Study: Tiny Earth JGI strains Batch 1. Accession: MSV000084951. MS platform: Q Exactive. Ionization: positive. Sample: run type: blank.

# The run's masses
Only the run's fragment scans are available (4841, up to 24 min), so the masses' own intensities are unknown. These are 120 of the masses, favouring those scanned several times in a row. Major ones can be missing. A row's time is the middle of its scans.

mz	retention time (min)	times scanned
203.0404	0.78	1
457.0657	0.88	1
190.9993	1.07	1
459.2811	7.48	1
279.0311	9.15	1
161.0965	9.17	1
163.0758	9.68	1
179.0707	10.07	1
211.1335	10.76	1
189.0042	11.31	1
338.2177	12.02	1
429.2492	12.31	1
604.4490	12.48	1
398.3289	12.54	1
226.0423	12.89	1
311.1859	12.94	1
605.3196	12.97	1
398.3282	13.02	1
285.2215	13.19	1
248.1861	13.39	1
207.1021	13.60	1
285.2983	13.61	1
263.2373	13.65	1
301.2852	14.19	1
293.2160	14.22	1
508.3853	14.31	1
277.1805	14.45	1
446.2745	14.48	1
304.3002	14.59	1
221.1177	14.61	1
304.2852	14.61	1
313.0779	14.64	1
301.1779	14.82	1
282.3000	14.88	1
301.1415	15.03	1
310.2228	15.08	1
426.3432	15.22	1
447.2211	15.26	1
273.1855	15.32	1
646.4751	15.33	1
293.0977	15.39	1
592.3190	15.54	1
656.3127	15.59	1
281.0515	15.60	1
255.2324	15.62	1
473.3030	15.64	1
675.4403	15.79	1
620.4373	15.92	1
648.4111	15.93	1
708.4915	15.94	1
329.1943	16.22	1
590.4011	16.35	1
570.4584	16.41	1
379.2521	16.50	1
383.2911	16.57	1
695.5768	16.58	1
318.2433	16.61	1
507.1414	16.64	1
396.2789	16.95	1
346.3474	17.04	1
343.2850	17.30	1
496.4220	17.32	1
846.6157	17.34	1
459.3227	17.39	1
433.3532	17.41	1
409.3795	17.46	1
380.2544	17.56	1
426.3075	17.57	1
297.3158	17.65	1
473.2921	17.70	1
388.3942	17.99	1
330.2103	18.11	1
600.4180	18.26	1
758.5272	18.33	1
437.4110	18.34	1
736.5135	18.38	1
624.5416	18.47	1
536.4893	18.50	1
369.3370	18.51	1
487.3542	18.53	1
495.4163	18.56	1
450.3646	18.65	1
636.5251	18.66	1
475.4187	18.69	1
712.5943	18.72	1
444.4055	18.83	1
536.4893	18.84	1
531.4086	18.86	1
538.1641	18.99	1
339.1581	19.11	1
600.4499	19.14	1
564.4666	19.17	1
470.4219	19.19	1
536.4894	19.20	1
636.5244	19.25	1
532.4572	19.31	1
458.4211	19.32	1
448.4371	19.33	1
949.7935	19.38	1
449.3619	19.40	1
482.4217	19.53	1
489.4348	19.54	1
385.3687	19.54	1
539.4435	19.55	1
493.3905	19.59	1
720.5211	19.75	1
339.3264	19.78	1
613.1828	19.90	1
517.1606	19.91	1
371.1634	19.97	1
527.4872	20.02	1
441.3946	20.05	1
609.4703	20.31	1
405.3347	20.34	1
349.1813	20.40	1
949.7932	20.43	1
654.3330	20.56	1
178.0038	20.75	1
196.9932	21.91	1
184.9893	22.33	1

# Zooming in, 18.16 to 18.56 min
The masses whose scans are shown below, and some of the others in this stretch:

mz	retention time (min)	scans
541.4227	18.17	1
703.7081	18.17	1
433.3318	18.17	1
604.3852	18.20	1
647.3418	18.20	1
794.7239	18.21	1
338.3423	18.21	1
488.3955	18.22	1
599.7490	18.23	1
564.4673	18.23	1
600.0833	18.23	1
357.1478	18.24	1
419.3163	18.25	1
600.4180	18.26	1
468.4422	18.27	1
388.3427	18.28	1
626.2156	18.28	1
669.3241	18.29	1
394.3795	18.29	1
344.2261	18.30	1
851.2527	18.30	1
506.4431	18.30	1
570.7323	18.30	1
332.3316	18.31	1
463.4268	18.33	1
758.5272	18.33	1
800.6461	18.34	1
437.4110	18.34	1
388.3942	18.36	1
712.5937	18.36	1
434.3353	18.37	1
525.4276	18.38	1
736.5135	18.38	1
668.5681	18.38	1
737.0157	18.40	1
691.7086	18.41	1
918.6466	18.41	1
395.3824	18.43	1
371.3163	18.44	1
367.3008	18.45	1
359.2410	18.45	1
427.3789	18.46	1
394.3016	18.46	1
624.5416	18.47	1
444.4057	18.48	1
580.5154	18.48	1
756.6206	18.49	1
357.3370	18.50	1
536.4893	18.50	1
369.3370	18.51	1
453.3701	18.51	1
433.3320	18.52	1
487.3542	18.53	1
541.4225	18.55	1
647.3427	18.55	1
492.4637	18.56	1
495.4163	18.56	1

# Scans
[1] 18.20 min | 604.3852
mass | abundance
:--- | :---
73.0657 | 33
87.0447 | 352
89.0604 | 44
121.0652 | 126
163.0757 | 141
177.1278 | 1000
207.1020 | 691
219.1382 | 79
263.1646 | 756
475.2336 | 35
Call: Likely Cc1cc(CCC(=O)OCCOCCOCCOC(=O)CCc2cc(C)c(O)c(C(C)(C)C)c2)cc(C(C)(C)C)c1O (C34H50O8, [M+NH4]+). Likely class: Benzene and substituted derivatives.
Structure candidates for C34H50O8 [M+NH4]+, most likely first:
  Cc1cc(CCC(=O)OCCOCCOCCOC(=O)CCc2cc(C)c(O)c(C(C)(C)C)c2)cc(C(C)(C)C)c1O (72%)
  not listed (28%)
Peak assignments:
  263.1646 = C16H23O3+ from *CCOC(=O)CCc1cc(C)c(O)c(C(C)(C)C)c1
  219.1382 = C14H19O2+ from *C(=O)CCc1cc(C)c(O)c(C(C)(C)C)c1
  207.1020 = C12H15O3+
  177.1278 = C12H17O+ from *Cc1cc(C)c(O)c(C(C)(C)C)c1
  163.0757 = C10H11O2+
  121.0652 = C8H9O+
  87.0447 = C4H7O2+

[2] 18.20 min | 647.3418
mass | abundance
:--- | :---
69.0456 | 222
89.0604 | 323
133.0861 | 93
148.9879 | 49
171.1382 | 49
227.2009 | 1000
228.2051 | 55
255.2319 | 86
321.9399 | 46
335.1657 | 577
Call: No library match. Formula: undetermined. Low-mass fragments fit 89.0604 C4H9O2+, 69.0456 C3H5N2+.

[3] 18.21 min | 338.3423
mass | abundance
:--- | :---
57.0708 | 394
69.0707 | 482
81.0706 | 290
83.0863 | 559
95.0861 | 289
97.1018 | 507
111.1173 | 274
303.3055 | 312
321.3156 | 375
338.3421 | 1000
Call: C22H44NO+; most likely C22H43NO as [M+H]+. No structure assigned. Likely class: Fatty Acyls.
Peak assignments:
  338.3421 = precursor
  321.3156 = C22H41O+ (loss of NH3)
  303.3055 = C22H39+ (loss of H2O + NH3)
  111.1173 = C8H15+
  97.1018 = C7H13+
  95.0861 = C7H11+
  83.0863 = C6H11+
  81.0706 = C6H9+
  69.0707 = C5H9+
  57.0708 = C4H9+

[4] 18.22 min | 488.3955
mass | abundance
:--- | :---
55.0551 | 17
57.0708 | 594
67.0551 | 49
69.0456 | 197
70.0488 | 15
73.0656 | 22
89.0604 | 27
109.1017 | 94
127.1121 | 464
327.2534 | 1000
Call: Best ion formula, uncertain: C27H54NO6+.
Peak assignments:
  327.2534 = C19H35O4+
  127.1121 = C8H15O+
  109.1017 = C8H13+
  67.0551 = C5H7+
  57.0708 = C4H9+

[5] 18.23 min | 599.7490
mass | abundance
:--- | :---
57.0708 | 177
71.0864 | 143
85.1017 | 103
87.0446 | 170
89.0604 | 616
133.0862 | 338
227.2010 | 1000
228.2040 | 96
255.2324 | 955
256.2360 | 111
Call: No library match. Formula: undetermined. Low-mass fragments fit 133.0862 C6H13O3+, 89.0604 C4H9O2+, 87.0446 C4H7O2+, 85.1017 C6H13+, 71.0864 C5H11+, 57.0708 C4H9+.

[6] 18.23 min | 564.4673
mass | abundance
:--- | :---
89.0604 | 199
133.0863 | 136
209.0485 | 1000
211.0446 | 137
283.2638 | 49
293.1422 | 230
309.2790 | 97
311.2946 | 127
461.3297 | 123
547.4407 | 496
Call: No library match. Formula: undetermined. Neutral losses: NH3 to 547.4407. Low-mass fragments fit 133.0863 C6H13O3+, 89.0604 C4H9O2+.

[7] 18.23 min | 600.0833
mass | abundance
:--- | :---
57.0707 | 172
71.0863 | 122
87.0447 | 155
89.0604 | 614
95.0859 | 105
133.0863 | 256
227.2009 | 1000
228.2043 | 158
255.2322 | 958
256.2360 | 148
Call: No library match. Formula: undetermined. Low-mass fragments fit 133.0863 C6H13O3+, 95.0859 C7H11+, 89.0604 C4H9O2+, 87.0447 C4H7O2+, 71.0863 C5H11+, 57.0707 C4H9+.

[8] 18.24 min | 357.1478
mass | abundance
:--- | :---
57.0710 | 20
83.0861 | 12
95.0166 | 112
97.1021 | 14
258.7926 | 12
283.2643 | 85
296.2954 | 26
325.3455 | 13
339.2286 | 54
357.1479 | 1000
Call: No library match. Formula: undetermined. Low-mass fragments fit 97.1021 C7H13+, 83.0861 C6H11+.

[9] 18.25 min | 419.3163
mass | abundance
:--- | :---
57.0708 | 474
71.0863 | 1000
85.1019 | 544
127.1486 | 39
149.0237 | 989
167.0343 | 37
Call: Level 4: C26H42O4 | [M+H]+.
Peak assignments:
  149.0237 = C8H5O3+
  85.1019 = C6H13+
  71.0863 = C5H11+
  57.0708 = C4H9+

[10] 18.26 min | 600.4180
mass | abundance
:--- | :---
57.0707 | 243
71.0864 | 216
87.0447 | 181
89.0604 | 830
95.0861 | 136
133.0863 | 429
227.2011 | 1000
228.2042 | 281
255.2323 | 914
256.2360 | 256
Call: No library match. Formula: undetermined. Low-mass fragments fit 133.0863 C6H13O3+, 95.0861 C7H11+, 89.0604 C4H9O2+, 87.0447 C4H7O2+, 71.0864 C5H11+, 57.0707 C4H9+.

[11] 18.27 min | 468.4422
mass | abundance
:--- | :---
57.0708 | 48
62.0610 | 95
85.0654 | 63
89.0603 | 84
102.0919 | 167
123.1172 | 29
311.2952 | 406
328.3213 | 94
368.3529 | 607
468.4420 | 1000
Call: Likely CCCCCCCCCCCCCCCCCC(=O)OCCN1C(C)(C)CC(O)CC1(C)C or a close isomer (C29H57NO3, [M+H]+). Likely class: Fatty Acyls.
Peak assignments:
  468.4420 = precursor
  368.3529 = C23H46NO2+
  328.3213 = C20H42NO2+
  311.2952 = C20H39O2+
  123.1172 = C9H15+
  102.0919 = C5H12NO+
  85.0654 = C5H9O+
  62.0610 = C2H8NO+
  57.0708 = C4H9+

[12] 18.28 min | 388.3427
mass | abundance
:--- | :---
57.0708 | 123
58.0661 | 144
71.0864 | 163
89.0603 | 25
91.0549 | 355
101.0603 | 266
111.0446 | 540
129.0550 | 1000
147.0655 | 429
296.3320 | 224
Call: Composition C22H46NO4+; not identified further. Likely class: Fatty Acyls.
Peak assignments:
  296.3320 = C20H42N+ (loss of C2H4O4)
  147.0655 = C6H11O4+
  129.0550 = C6H9O3+
  111.0446 = C6H7O2+
  101.0603 = C5H9O2+
  91.0549 = C7H7+
  71.0864 = C5H11+
  57.0708 = C4H9+

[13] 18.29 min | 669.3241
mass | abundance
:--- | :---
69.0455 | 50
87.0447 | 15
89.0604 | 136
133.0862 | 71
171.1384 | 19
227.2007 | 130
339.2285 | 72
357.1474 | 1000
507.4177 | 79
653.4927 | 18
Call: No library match. Formula: undetermined. Low-mass fragments fit 133.0862 C6H13O3+, 89.0604 C4H9O2+.

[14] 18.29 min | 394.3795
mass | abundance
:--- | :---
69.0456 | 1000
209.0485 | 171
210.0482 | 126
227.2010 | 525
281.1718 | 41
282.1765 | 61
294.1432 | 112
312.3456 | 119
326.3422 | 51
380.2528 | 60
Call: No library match. Tentative formulas, best first: C24H48N3O+, score 0.29. Low-mass fragments fit 69.0456 C3H5N2+.

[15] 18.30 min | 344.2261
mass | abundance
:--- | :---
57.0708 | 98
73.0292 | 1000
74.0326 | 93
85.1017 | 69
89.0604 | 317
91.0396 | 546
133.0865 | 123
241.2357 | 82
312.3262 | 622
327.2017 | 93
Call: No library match. Formula: undetermined. Low-mass fragments fit 133.0865 C6H13O3+, 91.0396 C3H7O3+, 89.0604 C4H9O2+, 85.1017 C6H13+, 73.0292 C3H5O2+.

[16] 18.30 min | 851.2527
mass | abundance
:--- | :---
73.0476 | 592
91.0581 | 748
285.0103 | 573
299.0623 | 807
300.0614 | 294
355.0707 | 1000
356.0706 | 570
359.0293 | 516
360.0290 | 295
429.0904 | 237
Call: Likely siloxane background ion.

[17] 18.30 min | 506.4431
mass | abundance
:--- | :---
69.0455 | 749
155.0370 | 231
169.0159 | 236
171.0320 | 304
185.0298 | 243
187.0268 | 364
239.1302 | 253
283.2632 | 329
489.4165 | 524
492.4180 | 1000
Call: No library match. Formula: undetermined. Neutral losses: NH3 to 489.4165. Low-mass fragments fit 69.0455 C3H5N2+.

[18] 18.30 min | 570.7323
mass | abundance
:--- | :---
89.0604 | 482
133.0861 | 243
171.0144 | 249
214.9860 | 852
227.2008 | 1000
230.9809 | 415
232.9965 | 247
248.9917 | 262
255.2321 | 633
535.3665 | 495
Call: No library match. Formula: undetermined. Low-mass fragments fit 89.0604 C4H9O2+.

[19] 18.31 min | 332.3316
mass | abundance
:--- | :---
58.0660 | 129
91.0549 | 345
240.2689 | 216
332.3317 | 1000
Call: Benzyl-dimethyl-tetradecylammonium, CCCCCCCCCCCCCC[N+](C)(C)Cc1ccccc1 or a close isomer (C23H42N, [M]+).
Peak assignments:
  332.3317 = precursor
  240.2689 = C16H34N+ (loss of C7H8)
  91.0549 = C7H7+
  58.0660 = C3H8N+

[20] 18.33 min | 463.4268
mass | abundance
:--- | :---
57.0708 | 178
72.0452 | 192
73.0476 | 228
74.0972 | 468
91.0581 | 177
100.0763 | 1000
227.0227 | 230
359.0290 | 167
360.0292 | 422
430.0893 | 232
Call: Best ion formula, uncertain: C29H55N2O2+.
Peak assignments:
  100.0763 = C5H10NO+
  74.0972 = C4H12N+
  72.0452 = C3H6NO+
  57.0708 = C4H9+

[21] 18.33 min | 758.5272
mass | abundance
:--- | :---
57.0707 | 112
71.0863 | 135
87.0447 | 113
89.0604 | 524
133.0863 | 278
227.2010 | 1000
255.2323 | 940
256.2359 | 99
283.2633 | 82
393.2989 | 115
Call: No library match. Formula: undetermined. Low-mass fragments fit 133.0863 C6H13O3+, 89.0604 C4H9O2+, 87.0447 C4H7O2+, 71.0863 C5H11+, 57.0707 C4H9+.

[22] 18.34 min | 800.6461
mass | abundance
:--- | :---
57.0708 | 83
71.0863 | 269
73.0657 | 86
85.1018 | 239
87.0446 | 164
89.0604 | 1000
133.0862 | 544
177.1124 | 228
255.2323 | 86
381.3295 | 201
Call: C42H90NO12+; most likely C42H86O12 as [M+NH4]+. No structure assigned. Likely class: Organooxygen compounds.
Structure candidates for C42H86O12 [M+NH4]+, most likely first:
  CCCCCCCCCCCCCCCCOCCOCCOCCOCCOCCOCCOCCOCCOCCOCCOCCOCCCC (21%)
  not listed (79%)
Peak assignments:
  255.2323 = C16H31O2+
  87.0446 = C4H7O2+
  85.1018 = C6H13+
  73.0657 = C4H9O+
  71.0863 = C5H11+
  57.0708 = C4H9+

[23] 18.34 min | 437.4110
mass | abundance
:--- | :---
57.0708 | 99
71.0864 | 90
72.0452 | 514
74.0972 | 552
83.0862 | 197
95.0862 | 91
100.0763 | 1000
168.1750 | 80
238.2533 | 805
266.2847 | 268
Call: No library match. Tentative formulas, best first: C27H53N2O2+, score 0.79. Under C27H53N2O2+: peaks explained: 266.2847 C18H36N+, 238.2533 C16H32N+, 168.1750 C11H22N+, 100.0763 C5H10NO+, 95.0862 C7H11+, 83.0862 C6H11+, 74.0972 C4H12N+, 72.0452 C3H6NO+, 71.0864 C5H11+, 57.0708 C4H9+.

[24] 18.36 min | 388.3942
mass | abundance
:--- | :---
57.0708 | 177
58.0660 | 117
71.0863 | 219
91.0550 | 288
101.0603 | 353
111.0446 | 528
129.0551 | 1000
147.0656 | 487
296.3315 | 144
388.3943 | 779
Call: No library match. Formula: undetermined. Low-mass fragments fit 129.0551 C6H9O3+, 111.0446 C6H7O2+, 101.0603 C5H9O2+, 91.0550 C7H7+, 71.0863 C5H11+, 58.0660 C3H8N+, 57.0708 C4H9+.

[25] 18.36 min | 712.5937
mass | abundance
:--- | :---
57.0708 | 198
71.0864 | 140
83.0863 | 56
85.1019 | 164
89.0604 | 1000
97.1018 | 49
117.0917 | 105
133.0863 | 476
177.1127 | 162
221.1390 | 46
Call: C38H82NO10+; most likely C38H78O10 as [M+NH4]+. No structure assigned. Likely class: Organooxygen compounds.
Structure candidates for C38H78O10 [M+NH4]+, most likely first:
  CCCCCCCCCCCCCCCCCCCCOCCOCCOCCOCCOCCOCCOCCOCCOCCO (in silico) (14%)
  CCCCCCCCCCCCCCCCCCOCCOCCOCCOCCOCCOCCOCCOCCOCCOCC (5%)
  CCCCCCCCCCCCCCCCCCOCC(C)OCC(C)OCCOCCOCCOCCOCCOCCOCCO (in silico) (3%)
  not listed (78%)
Peak assignments:
  117.0917 = C6H13O2+
  97.1018 = C7H13+
  85.1019 = C6H13+
  83.0863 = C6H11+
  71.0864 = C5H11+
  57.0708 = C4H9+

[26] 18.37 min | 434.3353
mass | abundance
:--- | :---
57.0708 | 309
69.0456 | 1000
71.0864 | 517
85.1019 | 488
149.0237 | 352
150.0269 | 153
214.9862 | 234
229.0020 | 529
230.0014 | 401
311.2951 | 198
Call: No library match. Formula: undetermined. Low-mass fragments fit 85.1019 C6H13+, 71.0864 C5H11+, 69.0456 C3H5N2+.

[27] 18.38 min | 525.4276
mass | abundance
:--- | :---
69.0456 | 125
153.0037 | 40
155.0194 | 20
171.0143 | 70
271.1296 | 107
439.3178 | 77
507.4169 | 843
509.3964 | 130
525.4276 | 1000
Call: Best formula C30H56N2O5 as [M+H]+; not identified further.
Peak assignments:
  525.4276 = precursor
  509.3964 = C29H53N2O5+ (loss of CH4)
  507.4169 = C30H55N2O4+ (loss of H2O)
  439.3178 = C24H43N2O5+ (loss of C6H14)
  271.1296 = C12H19N2O5+
  69.0456 = C3H5N2+

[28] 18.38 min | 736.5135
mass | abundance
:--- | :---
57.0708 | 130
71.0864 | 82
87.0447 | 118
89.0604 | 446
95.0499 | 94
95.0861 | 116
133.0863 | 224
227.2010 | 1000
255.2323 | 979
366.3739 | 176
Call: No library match. Tentative formulas, best first: C38H75NO10P+, score 0.79. The first would be C38H74NO10P as [M+H]+. Under C38H75NO10P+: fragment formulas: 366.3739 C24H48NO+, 255.2323 C16H31O2+, 227.2010 C14H27O2+, 95.0861 C7H11+, 95.0499 C6H7O+, 87.0447 C4H7O2+, 71.0864 C5H11+, 57.0708 C4H9+.

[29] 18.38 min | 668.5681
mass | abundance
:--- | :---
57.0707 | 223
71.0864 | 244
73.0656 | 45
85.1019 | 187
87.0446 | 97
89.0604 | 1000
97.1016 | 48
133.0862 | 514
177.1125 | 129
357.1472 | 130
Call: C36H78NO9+; most likely C36H74O9 as [M+NH4]+. No structure assigned. Likely class: Organooxygen compounds.
Peak assignments:
  97.1016 = C7H13+
  87.0446 = C4H7O2+
  85.1019 = C6H13+
  73.0656 = C4H9O+
  71.0864 = C5H11+
  57.0707 = C4H9+

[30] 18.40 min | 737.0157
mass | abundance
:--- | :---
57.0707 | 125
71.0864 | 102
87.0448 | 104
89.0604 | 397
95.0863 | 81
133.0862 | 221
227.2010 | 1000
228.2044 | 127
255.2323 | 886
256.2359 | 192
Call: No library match. Formula: undetermined. Low-mass fragments fit 133.0862 C6H13O3+, 95.0863 C7H11+, 89.0604 C4H9O2+, 87.0448 C4H7O2+, 71.0864 C5H11+, 57.0707 C4H9+.

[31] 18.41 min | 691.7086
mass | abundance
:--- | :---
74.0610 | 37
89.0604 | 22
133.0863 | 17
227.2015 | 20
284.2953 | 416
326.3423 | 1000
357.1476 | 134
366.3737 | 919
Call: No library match. Tentative formulas, best first: C45H91N2O2+, score 0.68. The first would be C45H90N2O2 as [M+H]+. Under C45H91N2O2+: fragments: 366.3737 C24H48NO+, 326.3423 C21H44NO+, 284.2953 C18H38NO+.

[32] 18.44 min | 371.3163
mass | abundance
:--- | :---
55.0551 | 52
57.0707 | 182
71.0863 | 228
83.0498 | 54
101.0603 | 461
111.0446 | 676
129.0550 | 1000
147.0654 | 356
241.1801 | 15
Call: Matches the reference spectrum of Di(2-ethylhexyl) adipate. Formula C22H42O4, ion [M+H]+, structure CCCCC(CC)COC(=O)CCCCC(=O)OCC(CC)CCCC.
Peak assignments:
  147.0654 = C6H11O4+
  129.0550 = C6H9O3+
  111.0446 = C6H7O2+
  101.0603 = C5H9O2+
  83.0498 = C5H7O+
  71.0863 = C5H11+
  57.0707 = C4H9+ from *CCCC
  55.0551 = C4H7+

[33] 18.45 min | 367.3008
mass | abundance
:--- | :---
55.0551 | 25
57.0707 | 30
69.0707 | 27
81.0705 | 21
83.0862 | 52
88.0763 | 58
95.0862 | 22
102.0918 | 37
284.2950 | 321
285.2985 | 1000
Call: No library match. Formula: undetermined. Low-mass fragments fit 88.0763 C4H10NO+, 83.0862 C6H11+.

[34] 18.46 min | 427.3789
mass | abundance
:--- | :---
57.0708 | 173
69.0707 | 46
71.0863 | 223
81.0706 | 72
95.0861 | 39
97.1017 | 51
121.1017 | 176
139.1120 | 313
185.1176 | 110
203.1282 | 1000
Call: C26H51O4+; most likely C26H50O4 as [M+H]+. No structure assigned. Likely class: Fatty Acyls.
Structure candidates for C26H50O4 [M+H]+, most likely first:
  bis (2ethylhexyl) sebacate, CCCCC(CC)COC(=O)CCCCCCCCC(=O)OCC(CC)CCCC (11%)
  Dioctyl sebacate, CCCCCCCCOC(=O)CCCCCCCCC(=O)OCCCCCCCC (8%)
  not listed (81%)
Peak assignments:
  203.1282 = C10H19O4+
  185.1176 = C10H17O3+
  139.1120 = C9H15O+
  121.1017 = C9H13+
  97.1017 = C7H13+
  81.0706 = C6H9+
  71.0863 = C5H11+
  69.0707 = C5H9+
  57.0708 = C4H9+

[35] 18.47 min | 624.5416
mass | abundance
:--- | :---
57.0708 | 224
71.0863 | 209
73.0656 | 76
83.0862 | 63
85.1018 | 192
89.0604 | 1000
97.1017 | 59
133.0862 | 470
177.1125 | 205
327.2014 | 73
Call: C34H74NO8+; most likely C34H70O8 as [M+NH4]+. No structure assigned.
Structure candidates for C34H70O8 [M+NH4]+, most likely first:
  CCCCCCCCCCCCCCCCCCCCOCCOCCOCCOCCOCCOCCOCCO (in silico) (15%)
  CC(C)CCCC(C)CCCC(C)CCCC(C)CCOCCOCCOCCOCCOCCOCCOCCO (9%)
  not listed (76%)
Peak assignments:
  97.1017 = C7H13+
  85.1018 = C6H13+
  83.0862 = C6H11+
  73.0656 = C4H9O+
  71.0863 = C5H11+
  57.0708 = C4H9+

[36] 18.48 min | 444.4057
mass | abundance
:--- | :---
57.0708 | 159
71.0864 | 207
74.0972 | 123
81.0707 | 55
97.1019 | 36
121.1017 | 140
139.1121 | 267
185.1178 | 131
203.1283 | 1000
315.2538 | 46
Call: Composition C26H54NO4+; not identified further. Likely class: Fatty Acyls.
Peak assignments:
  315.2538 = C18H35O4+
  203.1283 = C10H19O4+
  185.1178 = C10H17O3+
  139.1121 = C9H15O+
  121.1017 = C9H13+
  81.0707 = C6H9+
  71.0864 = C5H11+
  57.0708 = C4H9+

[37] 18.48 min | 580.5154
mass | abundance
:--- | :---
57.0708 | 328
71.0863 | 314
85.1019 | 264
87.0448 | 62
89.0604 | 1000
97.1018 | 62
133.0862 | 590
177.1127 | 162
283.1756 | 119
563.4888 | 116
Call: C32H70NO7+; most likely C32H66O7 as [M+NH4]+. No structure assigned. Likely class: Organooxygen compounds.
Structure candidates for C32H66O7 [M+NH4]+, most likely first:
  CCCCCCCCCCOCCOCCOCCOCCOCCOCCOCCCCCCCCCC (10%)
  CCCCCCCCCCCCCCCCCCCCOCCOCCOCCOCCOCCOCCO (in silico) (10%)
  not listed (80%)
Peak assignments:
  563.4888 = C32H67O7+ (loss of NH3)
  283.1756 = C12H27O7+
  97.1018 = C7H13+
  87.0448 = C4H7O2+
  85.1019 = C6H13+
  71.0863 = C5H11+
  57.0708 = C4H9+

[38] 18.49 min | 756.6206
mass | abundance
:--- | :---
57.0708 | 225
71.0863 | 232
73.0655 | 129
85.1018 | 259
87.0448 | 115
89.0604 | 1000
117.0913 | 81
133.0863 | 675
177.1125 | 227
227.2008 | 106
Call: C40H86NO11+; most likely C40H82O11 as [M+NH4]+. No structure assigned. Likely class: Organooxygen compounds.
Structure candidates for C40H82O11 [M+NH4]+, most likely first:
  CCCCCCCCCCCCCCCCCCCCOCCOCCOCCOCCOCCOCCOCCOCCOCCOCCO (in silico) (15%)
  CC(C)CCCC(C)CCCC(C)CCCC(C)CCOCCOCCOCCOCCOCCOCCOCCOCCOCCOCCO (12%)
  CCCCCCCCCCCCCCCCCCOCCOCCOCCOCCOCCOCCOCCOCCOCCOCCOCC (5%)
  CCCCCCCCCCOCCOCCOCCOCCOCCOCCOCCOCCOCCOCCOCCCCCCCCCC (3%)
  not listed (65%)
Peak assignments:
  227.2008 = C14H27O2+
  117.0913 = C6H13O2+
  87.0448 = C4H7O2+
  85.1018 = C6H13+
  73.0655 = C4H9O+
  71.0863 = C5H11+
  57.0708 = C4H9+

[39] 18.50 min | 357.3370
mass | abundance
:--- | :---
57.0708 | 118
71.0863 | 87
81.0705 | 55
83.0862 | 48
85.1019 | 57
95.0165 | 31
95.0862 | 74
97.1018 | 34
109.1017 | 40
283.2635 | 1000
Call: Likely 2-butoxyethyl hexadecanoate, CCCCCCCCCCCCCCCC(=O)OCCOCCCC or a close isomer (C22H44O3, [M+H]+). Likely class: Fatty Acyls.
Peak assignments:
  283.2635 = C18H35O2+ (loss of C4H10O)
  109.1017 = C8H13+
  95.0862 = C7H11+
  85.1019 = C6H13+
  83.0862 = C6H11+
  81.0705 = C6H9+
  71.0863 = C5H11+
  57.0708 = C4H9+

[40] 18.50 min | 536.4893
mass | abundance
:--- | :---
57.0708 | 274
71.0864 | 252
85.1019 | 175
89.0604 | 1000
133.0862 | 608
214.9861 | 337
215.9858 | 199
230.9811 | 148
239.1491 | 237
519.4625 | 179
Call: C30H66NO6+; most likely C30H62O6 as [M+NH4]+. No structure assigned.
Structure candidates for C30H62O6 [M+NH4]+, most likely first:
  CCCCCCCCCCOCCOCCOCCOCCOCCOCCCCCCCCCC (33%)
  CCCCCCCCCCCCOCCOCCOCCOCCOCCOCCCCCCCC (8%)
  CCCCCCCCCCCCCOCCOCCOCCOCCOCCOCCCCCCC (6%)
  CCCCCCCCCCC(CCCCCCCC)COCCOCCOCCOCCOCCO (4%)
  CCCCCCCCCCCCCCCCOCCOCCOCCOCCOCCOCCCC (4%)
  not listed (45%)
Peak assignments:
  519.4625 = C30H63O6+ (loss of NH3)
  239.1491 = C10H23O6+
  85.1019 = C6H13+
  71.0864 = C5H11+
  57.0708 = C4H9+

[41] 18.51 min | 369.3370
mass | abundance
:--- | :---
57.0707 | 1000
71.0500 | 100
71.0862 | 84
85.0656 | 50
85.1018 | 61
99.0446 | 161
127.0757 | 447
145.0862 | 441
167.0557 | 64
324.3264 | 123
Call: C23H45O3+; most likely C23H44O3 as [M+H]+. No structure assigned.
Peak assignments:
  145.0862 = C7H13O3+
  127.0757 = C7H11O2+
  99.0446 = C5H7O2+
  85.1018 = C6H13+
  85.0656 = C5H9O+
  71.0862 = C5H11+
  71.0500 = C4H7O+
  57.0707 = C4H9+

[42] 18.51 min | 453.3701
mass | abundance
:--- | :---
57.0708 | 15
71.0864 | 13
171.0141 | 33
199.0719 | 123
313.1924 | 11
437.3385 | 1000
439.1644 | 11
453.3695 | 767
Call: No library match. Tentative formulas, best first: C26H49N2O4+, score 0.80. The first would be C26H48N2O4 as [M+H]+. Under C26H49N2O4+: assigned ions: 437.3385 C25H45N2O4+, 199.0719 C8H11N2O4+.

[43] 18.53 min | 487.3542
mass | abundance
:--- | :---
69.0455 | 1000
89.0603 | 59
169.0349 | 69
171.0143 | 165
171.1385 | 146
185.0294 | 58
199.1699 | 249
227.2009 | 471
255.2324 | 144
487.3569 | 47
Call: Best ion formula, uncertain: C29H47N2O4+.
Peak assignments:
  487.3569 = precursor
  255.2324 = C16H31O2+
  227.2009 = C14H27O2+
  199.1699 = C12H23O2+
  171.1385 = C10H19O2+
  69.0455 = C3H5N2+

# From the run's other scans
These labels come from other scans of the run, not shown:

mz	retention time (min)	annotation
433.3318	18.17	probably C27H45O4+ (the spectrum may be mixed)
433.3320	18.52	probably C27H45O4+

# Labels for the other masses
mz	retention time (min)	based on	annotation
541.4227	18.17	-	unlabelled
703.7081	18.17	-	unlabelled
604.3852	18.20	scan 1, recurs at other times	likely Cc1cc(CCC(=O)OCCOCCOCCOC(=O)CCc2cc(C)c(O)c(C(C)(C)C)c2)cc(C(C)(C)C)c1O, C34H50O8 [M+NH4]+, usually a lab contaminant (perhaps background, or a peak's tail)
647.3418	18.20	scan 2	unlabelled
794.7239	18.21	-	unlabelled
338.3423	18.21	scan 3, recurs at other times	probably C22H43NO [M+H]+ (perhaps background, or a peak's tail)
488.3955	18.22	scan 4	tentatively C27H54NO6+
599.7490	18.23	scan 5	unlabelled
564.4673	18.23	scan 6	unlabelled
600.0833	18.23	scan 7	unlabelled
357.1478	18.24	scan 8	unlabelled
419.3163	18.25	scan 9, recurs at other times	probably C26H42O4 [M+H]+ (perhaps background, or a peak's tail)
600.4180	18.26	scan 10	unlabelled
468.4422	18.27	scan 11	likely CCCCCCCCCCCCCCCCCC(=O)OCCN1C(C)(C)CC(O)CC1(C)C or an isomer, C29H57NO3 [M+H]+, usually a lab contaminant
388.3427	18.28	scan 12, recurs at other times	C22H46NO4+ (perhaps background, or a peak's tail)
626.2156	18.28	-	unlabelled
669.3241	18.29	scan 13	unlabelled
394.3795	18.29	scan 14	unlabelled
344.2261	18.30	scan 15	unlabelled
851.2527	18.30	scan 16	probably a siloxane background ion
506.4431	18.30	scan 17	unlabelled
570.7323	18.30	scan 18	unlabelled
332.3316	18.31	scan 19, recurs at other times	Benzyl-dimethyl-tetradecylammonium or an isomer, C23H42N [M]+, usually a lab contaminant (perhaps background, or a peak's tail)
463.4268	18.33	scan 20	tentatively C29H55N2O2+
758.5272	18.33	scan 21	unlabelled
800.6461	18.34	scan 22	probably C42H86O12 [M+NH4]+, in a PEG-type series, so probably a contaminant
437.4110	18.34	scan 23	unlabelled
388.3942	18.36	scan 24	unlabelled
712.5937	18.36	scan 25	probably C38H78O10 [M+NH4]+, in a PEG-type series, so probably a contaminant
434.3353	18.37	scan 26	unlabelled
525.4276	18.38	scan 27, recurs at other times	probably C30H56N2O5 [M+H]+ (perhaps background, or a peak's tail)
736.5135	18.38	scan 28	unlabelled
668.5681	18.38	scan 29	probably C36H74O9 [M+NH4]+, in a PEG-type series, so probably a contaminant
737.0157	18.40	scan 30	unlabelled
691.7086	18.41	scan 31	unlabelled
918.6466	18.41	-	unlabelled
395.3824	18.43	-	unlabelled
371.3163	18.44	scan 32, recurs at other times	putatively Di(2-ethylhexyl) adipate, C22H42O4 [M+H]+, usually a lab contaminant (perhaps background, or a peak's tail)
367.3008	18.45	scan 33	unlabelled
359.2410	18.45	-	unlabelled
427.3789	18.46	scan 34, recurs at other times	probably C26H50O4 [M+H]+ (perhaps background, or a peak's tail)
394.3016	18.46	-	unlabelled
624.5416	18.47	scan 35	probably C34H70O8 [M+NH4]+, in a PEG-type series, so probably a contaminant
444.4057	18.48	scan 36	C26H54NO4+
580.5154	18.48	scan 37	probably C32H66O7 [M+NH4]+, in a PEG-type series, so probably a contaminant
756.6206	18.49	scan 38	probably C40H82O11 [M+NH4]+, in a PEG-type series, so probably a contaminant
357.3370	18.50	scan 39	likely 2-butoxyethyl hexadecanoate or an isomer, C22H44O3 [M+H]+
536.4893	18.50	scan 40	probably C30H62O6 [M+NH4]+, in a PEG-type series, so probably a contaminant
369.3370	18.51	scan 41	probably C23H44O3 [M+H]+
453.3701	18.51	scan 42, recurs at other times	unlabelled (perhaps background, or a peak's tail)
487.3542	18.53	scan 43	tentatively C29H47N2O4+
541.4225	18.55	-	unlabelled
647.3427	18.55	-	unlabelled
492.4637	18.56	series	likely an ethoxylated polymer, in a series 44.026 Da apart in neutral mass
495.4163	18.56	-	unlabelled